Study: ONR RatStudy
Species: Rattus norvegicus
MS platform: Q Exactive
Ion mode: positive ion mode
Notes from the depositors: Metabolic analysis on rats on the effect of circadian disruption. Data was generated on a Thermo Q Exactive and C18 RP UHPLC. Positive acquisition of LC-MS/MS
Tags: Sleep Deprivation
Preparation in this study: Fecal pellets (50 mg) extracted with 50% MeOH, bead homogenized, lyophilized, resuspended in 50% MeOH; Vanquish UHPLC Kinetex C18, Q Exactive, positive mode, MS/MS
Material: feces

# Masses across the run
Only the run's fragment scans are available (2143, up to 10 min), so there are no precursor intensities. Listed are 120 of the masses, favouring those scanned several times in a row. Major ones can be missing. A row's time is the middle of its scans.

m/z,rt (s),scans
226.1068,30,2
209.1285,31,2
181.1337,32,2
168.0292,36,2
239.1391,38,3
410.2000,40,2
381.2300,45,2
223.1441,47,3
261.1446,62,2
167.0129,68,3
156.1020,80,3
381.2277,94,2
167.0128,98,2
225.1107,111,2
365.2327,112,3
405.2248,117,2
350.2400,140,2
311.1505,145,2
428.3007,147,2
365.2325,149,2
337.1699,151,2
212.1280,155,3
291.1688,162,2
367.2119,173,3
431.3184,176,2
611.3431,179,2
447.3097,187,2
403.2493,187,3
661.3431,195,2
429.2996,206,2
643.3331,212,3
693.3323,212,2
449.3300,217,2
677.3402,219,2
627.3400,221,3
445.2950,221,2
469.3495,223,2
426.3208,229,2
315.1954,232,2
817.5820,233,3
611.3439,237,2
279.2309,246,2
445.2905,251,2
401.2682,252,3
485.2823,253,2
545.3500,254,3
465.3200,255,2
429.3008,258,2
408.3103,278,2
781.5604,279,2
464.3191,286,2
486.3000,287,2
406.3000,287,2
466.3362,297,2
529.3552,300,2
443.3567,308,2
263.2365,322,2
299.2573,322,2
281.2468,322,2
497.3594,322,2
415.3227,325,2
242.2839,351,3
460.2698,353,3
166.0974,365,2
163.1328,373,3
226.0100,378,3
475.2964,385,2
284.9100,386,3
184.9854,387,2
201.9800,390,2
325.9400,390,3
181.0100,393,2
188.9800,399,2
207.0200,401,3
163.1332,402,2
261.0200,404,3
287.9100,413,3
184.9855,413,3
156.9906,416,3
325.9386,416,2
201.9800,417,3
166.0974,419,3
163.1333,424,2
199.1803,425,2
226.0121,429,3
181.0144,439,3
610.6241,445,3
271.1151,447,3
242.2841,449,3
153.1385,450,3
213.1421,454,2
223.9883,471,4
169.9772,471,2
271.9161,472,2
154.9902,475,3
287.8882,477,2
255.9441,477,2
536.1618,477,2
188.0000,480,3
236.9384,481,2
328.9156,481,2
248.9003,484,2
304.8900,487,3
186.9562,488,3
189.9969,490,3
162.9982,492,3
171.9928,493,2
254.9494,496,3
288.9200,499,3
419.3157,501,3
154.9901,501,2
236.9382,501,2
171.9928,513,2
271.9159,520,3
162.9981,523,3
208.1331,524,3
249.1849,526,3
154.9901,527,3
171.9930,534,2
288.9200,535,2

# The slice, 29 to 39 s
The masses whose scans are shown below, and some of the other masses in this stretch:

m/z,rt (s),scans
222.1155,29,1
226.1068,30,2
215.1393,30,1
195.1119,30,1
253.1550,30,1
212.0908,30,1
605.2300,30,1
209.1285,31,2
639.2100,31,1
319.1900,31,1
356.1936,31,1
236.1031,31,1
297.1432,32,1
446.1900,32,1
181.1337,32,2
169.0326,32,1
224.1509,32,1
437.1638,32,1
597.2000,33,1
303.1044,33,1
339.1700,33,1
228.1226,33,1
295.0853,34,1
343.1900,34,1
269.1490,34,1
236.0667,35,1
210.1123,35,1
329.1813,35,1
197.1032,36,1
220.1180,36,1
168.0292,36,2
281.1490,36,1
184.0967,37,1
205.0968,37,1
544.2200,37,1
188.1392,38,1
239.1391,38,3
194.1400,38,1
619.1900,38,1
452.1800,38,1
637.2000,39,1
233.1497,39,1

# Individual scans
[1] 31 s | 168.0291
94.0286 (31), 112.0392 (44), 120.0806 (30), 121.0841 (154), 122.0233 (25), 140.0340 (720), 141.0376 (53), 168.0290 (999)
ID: [M+H]+ of C7H5NO4; best candidate, uncertain: 2,6-Pyridinedicarboxylic acid, O=C(O)c1cccc(C(=O)O)n1. Class: Pyridines and derivatives.
Peak formulas, by exact mass: m/z 168.0290 C7H6NO4+ (precursor); m/z 140.0340 C6H6NO3+ (loss of CO); m/z 112.0392 C5H6NO2+ (loss of C2O2); m/z 94.0286 C5H4NO+ (loss of C2H2O3)
Candidates for C7H5NO4 [M+H]+, with the chance of each: 2,6-Pyridinedicarboxylic acid, O=C(O)c1cccc(C(=O)O)n1, p=0.51; 6-formyl-5-hydroxypyridine-2-carboxylic acid, O=Cc1nc(C(=O)O)ccc1O, p=0.05; 6-formyl-4-oxo-1H-pyridine-2-carboxylic acid, O=Cc1cc(=O)cc(C(=O)O)[nH]1, p=0.03; not listed, p=0.41

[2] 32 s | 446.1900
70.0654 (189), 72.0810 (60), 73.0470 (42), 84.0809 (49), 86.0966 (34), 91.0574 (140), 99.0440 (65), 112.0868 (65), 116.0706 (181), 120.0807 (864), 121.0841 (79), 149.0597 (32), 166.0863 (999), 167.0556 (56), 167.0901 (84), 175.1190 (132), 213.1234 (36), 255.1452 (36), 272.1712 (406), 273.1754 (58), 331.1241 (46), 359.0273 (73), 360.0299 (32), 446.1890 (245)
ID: C17H28N5O9+; most likely C17H27N5O9 as [M+H]+. No structure assigned. A better scan would help confirm this.
Peak formulas, by exact mass: m/z 446.1890 C17H28N5O9+ (precursor); m/z 331.1241 C12H19N4O7+ (loss of C5H9NO2); m/z 272.1712 C11H22N5O3+ (loss of C6H6O6); m/z 175.1190 C6H15N4O2+; m/z 166.0863 C9H12NO2+; m/z 120.0807 C8H10N+; m/z 116.0706 C5H10NO2+; m/z 112.0868 C5H10N3+; m/z 99.0440 C5H7O2+; m/z 84.0809 C5H10N+; m/z 72.0810 C4H10N+; m/z 70.0654 C4H8N+

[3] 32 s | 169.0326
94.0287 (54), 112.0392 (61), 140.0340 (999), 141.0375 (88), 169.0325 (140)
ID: Tentatively 2,6-Pyridinedicarboxylic acid, O=C(O)c1cccc(C(=O)O)n1 or a related isomer (C7H5NO4, [M+H]+). Class: Pyridines and derivatives. The selected precursor is its M+1 isotope peak.

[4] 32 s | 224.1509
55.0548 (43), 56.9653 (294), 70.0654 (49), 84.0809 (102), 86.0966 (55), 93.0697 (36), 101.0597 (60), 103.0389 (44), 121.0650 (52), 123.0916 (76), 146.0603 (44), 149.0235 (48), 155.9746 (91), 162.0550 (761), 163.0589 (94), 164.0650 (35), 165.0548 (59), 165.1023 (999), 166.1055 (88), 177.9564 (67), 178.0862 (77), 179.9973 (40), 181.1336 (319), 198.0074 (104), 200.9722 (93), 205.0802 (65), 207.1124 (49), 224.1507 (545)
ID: Best ion formula, uncertain: C10H18N5O+.

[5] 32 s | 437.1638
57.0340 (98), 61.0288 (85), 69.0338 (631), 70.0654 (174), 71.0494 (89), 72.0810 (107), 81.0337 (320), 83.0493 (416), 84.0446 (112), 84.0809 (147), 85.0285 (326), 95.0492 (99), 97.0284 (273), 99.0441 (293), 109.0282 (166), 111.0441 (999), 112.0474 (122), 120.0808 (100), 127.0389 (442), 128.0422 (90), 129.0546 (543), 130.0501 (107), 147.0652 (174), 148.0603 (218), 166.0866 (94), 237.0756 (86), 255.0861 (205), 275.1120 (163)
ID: Neutral losses: C6H10O5 to 275.1120. Low-mass fragments fit 130.0501 C5H8NO3+, 120.0808 C8H10N+, 85.0285 C4H5O2+, 84.0809 C5H10N+, 84.0446 C4H6NO+, 72.0810 C4H10N+, 70.0654 C4H8N+, 61.0288 C2H5O2+, 57.0340 C3H5O+. Commonly read as 70.0654 (proline immonium), though other structures fit.

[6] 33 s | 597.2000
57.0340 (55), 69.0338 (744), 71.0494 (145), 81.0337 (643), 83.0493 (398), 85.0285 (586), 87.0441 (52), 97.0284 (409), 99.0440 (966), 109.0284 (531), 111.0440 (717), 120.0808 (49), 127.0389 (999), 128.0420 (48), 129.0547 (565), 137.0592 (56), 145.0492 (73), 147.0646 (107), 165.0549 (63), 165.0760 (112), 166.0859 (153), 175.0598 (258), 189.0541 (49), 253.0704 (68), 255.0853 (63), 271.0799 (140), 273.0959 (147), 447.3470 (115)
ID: Neutral losses: C12H20O10 to 273.0959. Low-mass fragments fit 87.0441 C4H7O2+, 85.0285 C4H5O2+, 69.0338 C4H5O+, 57.0340 C3H5O+. Candidate ion formulas, none certain: C24H37O17+ 0.32.

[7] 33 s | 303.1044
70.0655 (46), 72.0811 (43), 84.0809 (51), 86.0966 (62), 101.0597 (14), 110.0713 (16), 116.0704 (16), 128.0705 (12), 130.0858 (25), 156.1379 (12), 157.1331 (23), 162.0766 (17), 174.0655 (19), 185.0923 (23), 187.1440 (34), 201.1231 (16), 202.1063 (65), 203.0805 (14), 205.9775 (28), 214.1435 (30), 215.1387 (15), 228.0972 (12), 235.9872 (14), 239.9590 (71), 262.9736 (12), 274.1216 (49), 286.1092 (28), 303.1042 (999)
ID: Low-mass fragments fit 116.0704 C5H10NO2+, 86.0966 C5H12N+, 84.0809 C5H10N+, 72.0811 C4H10N+, 70.0655 C4H8N+. Commonly read as 86.0966 (leucine or isoleucine immonium), 84.0809 (lysine or pipecolate immonium), 70.0655 (proline immonium), though other structures fit.

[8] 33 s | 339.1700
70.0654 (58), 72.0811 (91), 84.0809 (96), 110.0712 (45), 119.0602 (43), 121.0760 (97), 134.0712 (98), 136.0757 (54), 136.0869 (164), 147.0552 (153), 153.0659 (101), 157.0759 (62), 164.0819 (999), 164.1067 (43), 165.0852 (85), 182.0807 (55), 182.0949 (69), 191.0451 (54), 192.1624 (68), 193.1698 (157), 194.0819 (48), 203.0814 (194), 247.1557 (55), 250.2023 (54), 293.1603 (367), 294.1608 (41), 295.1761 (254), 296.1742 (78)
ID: Low-mass fragments fit 157.0759 C10H9N2+, 121.0760 C7H9N2+, 84.0809 C5H10N+, 72.0811 C4H10N+, 70.0654 C4H8N+.

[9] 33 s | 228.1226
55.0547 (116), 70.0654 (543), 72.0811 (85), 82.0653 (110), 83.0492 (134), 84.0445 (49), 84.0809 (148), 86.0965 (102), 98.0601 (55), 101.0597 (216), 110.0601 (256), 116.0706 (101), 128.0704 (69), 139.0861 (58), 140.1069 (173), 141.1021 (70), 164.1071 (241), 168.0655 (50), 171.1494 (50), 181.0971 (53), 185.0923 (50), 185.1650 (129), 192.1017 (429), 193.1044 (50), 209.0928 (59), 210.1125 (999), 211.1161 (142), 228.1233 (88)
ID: C11H18NO4+; most likely C11H17NO4 as [M+H]+. No structure assigned.
Peak formulas, by exact mass: m/z 228.1233 C11H18NO4+ (precursor); m/z 210.1125 C11H16NO3+ (loss of H2O); m/z 192.1017 C11H14NO2+ (loss of 2 H2O); m/z 168.0655 C8H10NO3+ (loss of C3H8O); m/z 164.1071 C10H14NO+ (loss of CH2O2 + H2O); m/z 140.1069 C8H14NO+ (loss of C3H4O3); m/z 128.0704 C6H10NO2+ (loss of C5H8O2); m/z 116.0706 C5H10NO2+ (loss of C6H8O2); m/z 110.0601 C6H8NO+ (loss of C5H10O3); m/z 101.0597 C5H9O2+ (loss of C6H9NO2); m/z 98.0601 C5H8NO+ (loss of C6H10O3); m/z 86.0965 C5H12N+ (loss of C6H6O4); m/z 84.0809 C5H10N+ (loss of C6H8O4); m/z 84.0445 C4H6NO+ (loss of C7H12O3); m/z 83.0492 C5H7O+ (loss of C6H11NO3); m/z 82.0653 C5H8N+ (loss of C6H10O4); m/z 72.0811 C4H10N+ (loss of C7H8O4); m/z 70.0654 C4H8N+ (loss of C7H10O4); m/z 55.0547 C4H7+ (loss of C7H11NO4)

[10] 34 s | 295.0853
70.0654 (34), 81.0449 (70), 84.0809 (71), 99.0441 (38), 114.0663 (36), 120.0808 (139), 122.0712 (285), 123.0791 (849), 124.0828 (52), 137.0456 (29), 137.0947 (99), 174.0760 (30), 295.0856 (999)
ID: C12H15N4O3S+; most likely C12H14N4O3S as [M+H]+. No structure assigned.
Peak formulas, by exact mass: m/z 295.0856 C12H15N4O3S+ (precursor); m/z 137.0947 C7H11N3+•; m/z 123.0791 C6H9N3+•; m/z 122.0712 C6H8N3+ (loss of C6H7NO3S); m/z 120.0808 C8H10N+ (loss of C4H5N3O3S); m/z 114.0663 C4H8N3O+ (loss of C8H7NO2S); m/z 99.0441 C5H7O2+ (loss of C7H8N4OS); m/z 84.0809 C5H10N+; m/z 81.0449 C4H5N2+
Candidates for C12H14N4O3S [M+H]+, with the chance of each: Cc1ncc(Cn2c(C)c(CC(=O)O)sc2=O)c(N)n1 (in silico), p=0.13; not listed, p=0.87

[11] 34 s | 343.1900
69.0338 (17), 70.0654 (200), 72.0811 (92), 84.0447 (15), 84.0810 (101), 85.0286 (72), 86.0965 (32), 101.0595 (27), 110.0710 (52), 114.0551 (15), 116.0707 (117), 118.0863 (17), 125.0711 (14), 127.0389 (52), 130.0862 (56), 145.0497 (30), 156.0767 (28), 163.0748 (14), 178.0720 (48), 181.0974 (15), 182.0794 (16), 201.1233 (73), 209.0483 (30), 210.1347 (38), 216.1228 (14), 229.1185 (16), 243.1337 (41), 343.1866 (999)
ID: Low-mass fragments fit 118.0863 C5H12NO2+, 116.0707 C5H10NO2+, 114.0551 C5H8NO2+, 86.0965 C5H12N+, 85.0286 C4H5O2+, 84.0810 C5H10N+, 84.0447 C4H6NO+, 72.0811 C4H10N+, 70.0654 C4H8N+, 69.0338 C4H5O+. Commonly read as 86.0965 (leucine or isoleucine immonium), 84.0810 (lysine or pipecolate immonium), 70.0654 (proline immonium), though other structures fit.

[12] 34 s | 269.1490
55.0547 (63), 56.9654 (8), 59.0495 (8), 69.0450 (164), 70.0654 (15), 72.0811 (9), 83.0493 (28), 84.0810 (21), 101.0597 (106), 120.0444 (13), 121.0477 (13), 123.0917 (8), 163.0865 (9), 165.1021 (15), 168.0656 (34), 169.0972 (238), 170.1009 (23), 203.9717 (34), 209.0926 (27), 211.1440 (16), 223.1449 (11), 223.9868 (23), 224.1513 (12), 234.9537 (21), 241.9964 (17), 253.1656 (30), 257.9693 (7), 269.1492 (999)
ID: Ion formula C13H21N2O4+; adduct and structure open. This ion alone may not settle the call.
Peak formulas, by exact mass: m/z 269.1492 C13H21N2O4+ (precursor); m/z 223.1449 C12H19N2O2+ (loss of CH2O2); m/z 211.1440 C11H19N2O2+ (loss of C2H2O2); m/z 209.0926 C10H13N2O3+ (loss of C3H8O); m/z 169.0972 C8H13N2O2+ (loss of C5H8O2); m/z 168.0656 C8H10NO3+ (loss of C5H11NO); m/z 165.1021 C9H13N2O+ (loss of C4H8O3); m/z 120.0444 C7H6NO+ (loss of C6H15NO3); m/z 101.0597 C5H9O2+ (loss of C8H12N2O2); m/z 84.0810 C5H10N+ (loss of C8H11NO4); m/z 83.0493 C5H7O+ (loss of C8H14N2O3); m/z 70.0654 C4H8N+ (loss of C9H13NO4); m/z 69.0450 C3H5N2+; m/z 55.0547 C4H7+

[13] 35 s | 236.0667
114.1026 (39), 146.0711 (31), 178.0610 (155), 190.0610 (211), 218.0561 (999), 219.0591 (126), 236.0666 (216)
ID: C10H10N3O4+; most likely C10H9N3O4 as [M+H]+. No structure assigned.
Peak formulas, by exact mass: m/z 236.0666 C10H10N3O4+ (precursor); m/z 218.0561 C10H8N3O3+ (loss of H2O); m/z 190.0610 C9H8N3O2+ (loss of CH2O2); m/z 178.0610 C8H8N3O2+ (loss of C2H2O2)

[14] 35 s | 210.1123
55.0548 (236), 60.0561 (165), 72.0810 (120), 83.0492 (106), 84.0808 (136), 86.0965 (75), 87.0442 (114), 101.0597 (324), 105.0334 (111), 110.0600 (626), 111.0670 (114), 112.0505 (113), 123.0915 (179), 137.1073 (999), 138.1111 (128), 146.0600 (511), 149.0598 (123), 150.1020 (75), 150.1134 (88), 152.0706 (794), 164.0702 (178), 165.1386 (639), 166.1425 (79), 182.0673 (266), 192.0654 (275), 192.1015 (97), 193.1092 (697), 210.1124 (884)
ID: C11H16NO3+; most likely C11H15NO3 as [M+H]+. No structure assigned.
Peak formulas, by exact mass: m/z 210.1124 C11H16NO3+ (precursor); m/z 193.1092 C11H15NO2+•; m/z 192.1015 C11H14NO2+ (loss of H2O); m/z 164.0702 C9H10NO2+ (loss of C2H6O); m/z 152.0706 C8H10NO2+ (loss of C3H6O); m/z 149.0598 C9H9O2+ (loss of C2H7NO); m/z 146.0600 C9H8NO+; m/z 110.0600 C6H8NO+ (loss of C5H8O2); m/z 105.0334 C7H5O+ (loss of C4H11NO2); m/z 101.0597 C5H9O2+ (loss of C6H7NO); m/z 87.0442 C4H7O2+ (loss of C7H9NO); m/z 86.0965 C5H12N+ (loss of C6H4O3); m/z 84.0808 C5H10N+ (loss of C6H6O3); m/z 83.0492 C5H7O+ (loss of C6H9NO2); m/z 72.0810 C4H10N+ (loss of C7H6O3); m/z 55.0548 C4H7+ (loss of C7H9NO3)

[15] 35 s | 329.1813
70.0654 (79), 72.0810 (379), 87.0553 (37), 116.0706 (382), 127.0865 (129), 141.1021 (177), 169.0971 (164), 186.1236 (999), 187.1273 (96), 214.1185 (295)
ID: Tentatively Asn-Val-Pro, CC(C)C(NC(=O)C(N)CC(N)=O)C(=O)N1CCCC1C(=O)O or a related isomer (C14H24N4O5, [M+H]+).
Peak formulas, by exact mass: m/z 214.1185 C9H16N3O3+ (loss of C5H9NO2); m/z 186.1236 C8H16N3O2+ (loss of C6H9NO3); m/z 169.0971 C8H13N2O2+ (loss of C6H12N2O3); m/z 141.1021 C7H13N2O+ (loss of C7H12N2O4); m/z 127.0865 C6H11N2O+; m/z 116.0706 C5H10NO2+; m/z 72.0810 C4H10N+; m/z 70.0654 C4H8N+

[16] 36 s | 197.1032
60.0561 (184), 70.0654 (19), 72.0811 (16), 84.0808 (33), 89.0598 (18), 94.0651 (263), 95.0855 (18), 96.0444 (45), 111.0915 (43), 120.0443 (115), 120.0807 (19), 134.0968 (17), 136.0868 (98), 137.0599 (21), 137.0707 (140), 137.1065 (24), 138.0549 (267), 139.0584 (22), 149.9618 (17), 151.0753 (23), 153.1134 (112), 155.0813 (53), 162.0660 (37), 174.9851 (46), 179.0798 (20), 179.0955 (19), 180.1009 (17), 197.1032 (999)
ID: Best ion formula, uncertain: C8H13N4O2+.
Peak formulas, by exact mass: m/z 197.1032 C8H13N4O2+ (precursor); m/z 162.0660 C8H8N3O+ (loss of H2O + NH3); m/z 155.0813 C7H11N2O2+ (loss of CH2N2); m/z 153.1134 C7H13N4+ (loss of CO2); m/z 138.0549 C7H8NO2+ (loss of CH5N3); m/z 137.0707 C7H9N2O+ (loss of CH4N2O); m/z 136.0868 C7H10N3+ (loss of CH3NO2); m/z 120.0443 C7H6NO+ (loss of CH7N3O); m/z 111.0915 C6H11N2+ (loss of C2H2N2O2); m/z 96.0444 C5H6NO+ (loss of C3H7N3O); m/z 94.0651 C6H8N+ (loss of C2H5N3O2); m/z 84.0808 C5H10N+ (loss of C3H3N3O2); m/z 72.0811 C4H10N+ (loss of C4H3N3O2); m/z 70.0654 C4H8N+ (loss of C4H5N3O2)

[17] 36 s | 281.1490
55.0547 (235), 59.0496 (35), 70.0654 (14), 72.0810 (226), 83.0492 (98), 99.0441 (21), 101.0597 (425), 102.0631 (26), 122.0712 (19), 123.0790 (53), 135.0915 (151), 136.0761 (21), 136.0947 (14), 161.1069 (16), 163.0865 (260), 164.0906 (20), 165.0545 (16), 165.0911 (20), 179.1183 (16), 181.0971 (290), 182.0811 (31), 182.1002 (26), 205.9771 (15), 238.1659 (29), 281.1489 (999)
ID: C14H21N2O4+; most likely C14H20N2O4 as [M+H]+. No structure assigned. A better scan would help confirm this.
Peak formulas, by exact mass: m/z 281.1489 C14H21N2O4+ (precursor); m/z 182.0811 C9H12NO3+ (loss of C5H9NO); m/z 181.0971 C9H13N2O2+ (loss of C5H8O2); m/z 165.0911 C10H13O2+ (loss of C4H8N2O2); m/z 163.0865 C9H11N2O+ (loss of C5H10O3); m/z 136.0761 C8H10NO+ (loss of C6H11NO3); m/z 135.0915 C8H11N2+ (loss of C6H10O4); m/z 101.0597 C5H9O2+ (loss of C9H12N2O2); m/z 99.0441 C5H7O2+ (loss of C9H14N2O2); m/z 83.0492 C5H7O+ (loss of C9H14N2O3); m/z 72.0810 C4H10N+; m/z 59.0496 C3H7O+; m/z 55.0547 C4H7+
Candidates for C14H20N2O4 [M+H]+, with the chance of each: Val-Tyr, CC(C)C(N)C(=O)NC(Cc1ccc(O)cc1)C(=O)O, p=0.09; CCCC(N)C(=O)NC(Cc1ccc(O)cc1)C(=O)O, p=0.04; not listed, p=0.87

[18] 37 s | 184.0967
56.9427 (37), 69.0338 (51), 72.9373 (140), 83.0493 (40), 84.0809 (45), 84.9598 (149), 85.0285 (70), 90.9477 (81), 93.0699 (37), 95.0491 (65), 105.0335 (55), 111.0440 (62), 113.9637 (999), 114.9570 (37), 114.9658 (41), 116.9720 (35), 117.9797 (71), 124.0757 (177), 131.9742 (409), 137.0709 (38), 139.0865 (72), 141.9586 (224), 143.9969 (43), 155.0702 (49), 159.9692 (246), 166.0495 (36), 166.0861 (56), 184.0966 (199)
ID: Best ion formula, uncertain: C9H14NO3+. Some main peaks are unassigned, so the spectrum may be mixed.

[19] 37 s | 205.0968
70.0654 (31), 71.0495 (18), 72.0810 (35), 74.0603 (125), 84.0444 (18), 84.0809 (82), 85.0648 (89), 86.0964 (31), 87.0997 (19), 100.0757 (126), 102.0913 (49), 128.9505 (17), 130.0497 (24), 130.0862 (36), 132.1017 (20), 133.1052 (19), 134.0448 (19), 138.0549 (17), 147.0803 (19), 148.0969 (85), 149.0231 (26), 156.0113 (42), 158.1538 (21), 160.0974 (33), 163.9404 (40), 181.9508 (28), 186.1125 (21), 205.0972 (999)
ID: C11H13N2O2+; most likely C11H12N2O2 as [M+H]+. No structure assigned.

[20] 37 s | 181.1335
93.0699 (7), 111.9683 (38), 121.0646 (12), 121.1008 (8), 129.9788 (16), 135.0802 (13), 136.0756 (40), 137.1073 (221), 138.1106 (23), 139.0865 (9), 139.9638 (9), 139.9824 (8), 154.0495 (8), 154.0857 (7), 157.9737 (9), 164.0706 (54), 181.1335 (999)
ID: Best ion formula, uncertain: C10H17N2O+.
Peak formulas, by exact mass: m/z 181.1335 C10H17N2O+ (precursor); m/z 139.0865 C7H11N2O+ (loss of C3H6); m/z 137.1073 C8H13N2+ (loss of C2H4O); m/z 136.0756 C8H10NO+ (loss of C2H7N); m/z 135.0802 C9H11O+ (loss of CH6N2); m/z 121.0646 C8H9O+ (loss of C2H8N2)

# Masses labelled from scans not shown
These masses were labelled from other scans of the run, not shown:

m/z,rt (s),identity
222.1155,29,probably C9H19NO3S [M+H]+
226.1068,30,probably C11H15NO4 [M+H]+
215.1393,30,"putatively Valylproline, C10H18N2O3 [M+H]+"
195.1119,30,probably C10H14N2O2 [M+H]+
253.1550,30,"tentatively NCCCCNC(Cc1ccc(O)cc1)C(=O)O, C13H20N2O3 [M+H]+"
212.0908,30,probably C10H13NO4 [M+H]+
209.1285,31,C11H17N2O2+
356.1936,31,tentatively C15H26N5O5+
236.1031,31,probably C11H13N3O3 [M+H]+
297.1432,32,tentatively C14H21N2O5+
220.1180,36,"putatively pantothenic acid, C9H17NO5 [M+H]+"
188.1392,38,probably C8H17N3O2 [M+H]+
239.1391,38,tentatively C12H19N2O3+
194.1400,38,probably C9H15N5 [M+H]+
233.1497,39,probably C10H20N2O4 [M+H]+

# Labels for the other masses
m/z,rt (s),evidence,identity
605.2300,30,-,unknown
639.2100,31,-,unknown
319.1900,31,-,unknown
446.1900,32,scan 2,probably C17H27N5O9 [M+H]+
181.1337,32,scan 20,tentatively C10H17N2O+
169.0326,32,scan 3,perhaps an isotope peak of C7H6NO4+
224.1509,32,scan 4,tentatively C10H18N5O+
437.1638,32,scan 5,unknown
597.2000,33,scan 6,unknown
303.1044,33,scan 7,unknown
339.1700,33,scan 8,unknown
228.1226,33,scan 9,probably C11H17NO4 [M+H]+
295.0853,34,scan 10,probably C12H14N4O3S [M+H]+
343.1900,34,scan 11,unknown
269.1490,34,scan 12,probably C13H21N2O4+
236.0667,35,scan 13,probably C10H9N3O4 [M+H]+
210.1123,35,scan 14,probably C11H15NO3 [M+H]+
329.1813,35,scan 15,"tentatively Asn-Val-Pro or an isomer, C14H24N4O5 [M+H]+"
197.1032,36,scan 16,tentatively C8H13N4O2+
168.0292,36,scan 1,"tentatively 2,6-Pyridinedicarboxylic acid, C7H5NO4 [M+H]+"
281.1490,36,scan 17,probably C14H20N2O4 [M+H]+
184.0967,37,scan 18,tentatively C9H14NO3+ (the spectrum may be mixed)
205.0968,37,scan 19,probably C11H12N2O2 [M+H]+
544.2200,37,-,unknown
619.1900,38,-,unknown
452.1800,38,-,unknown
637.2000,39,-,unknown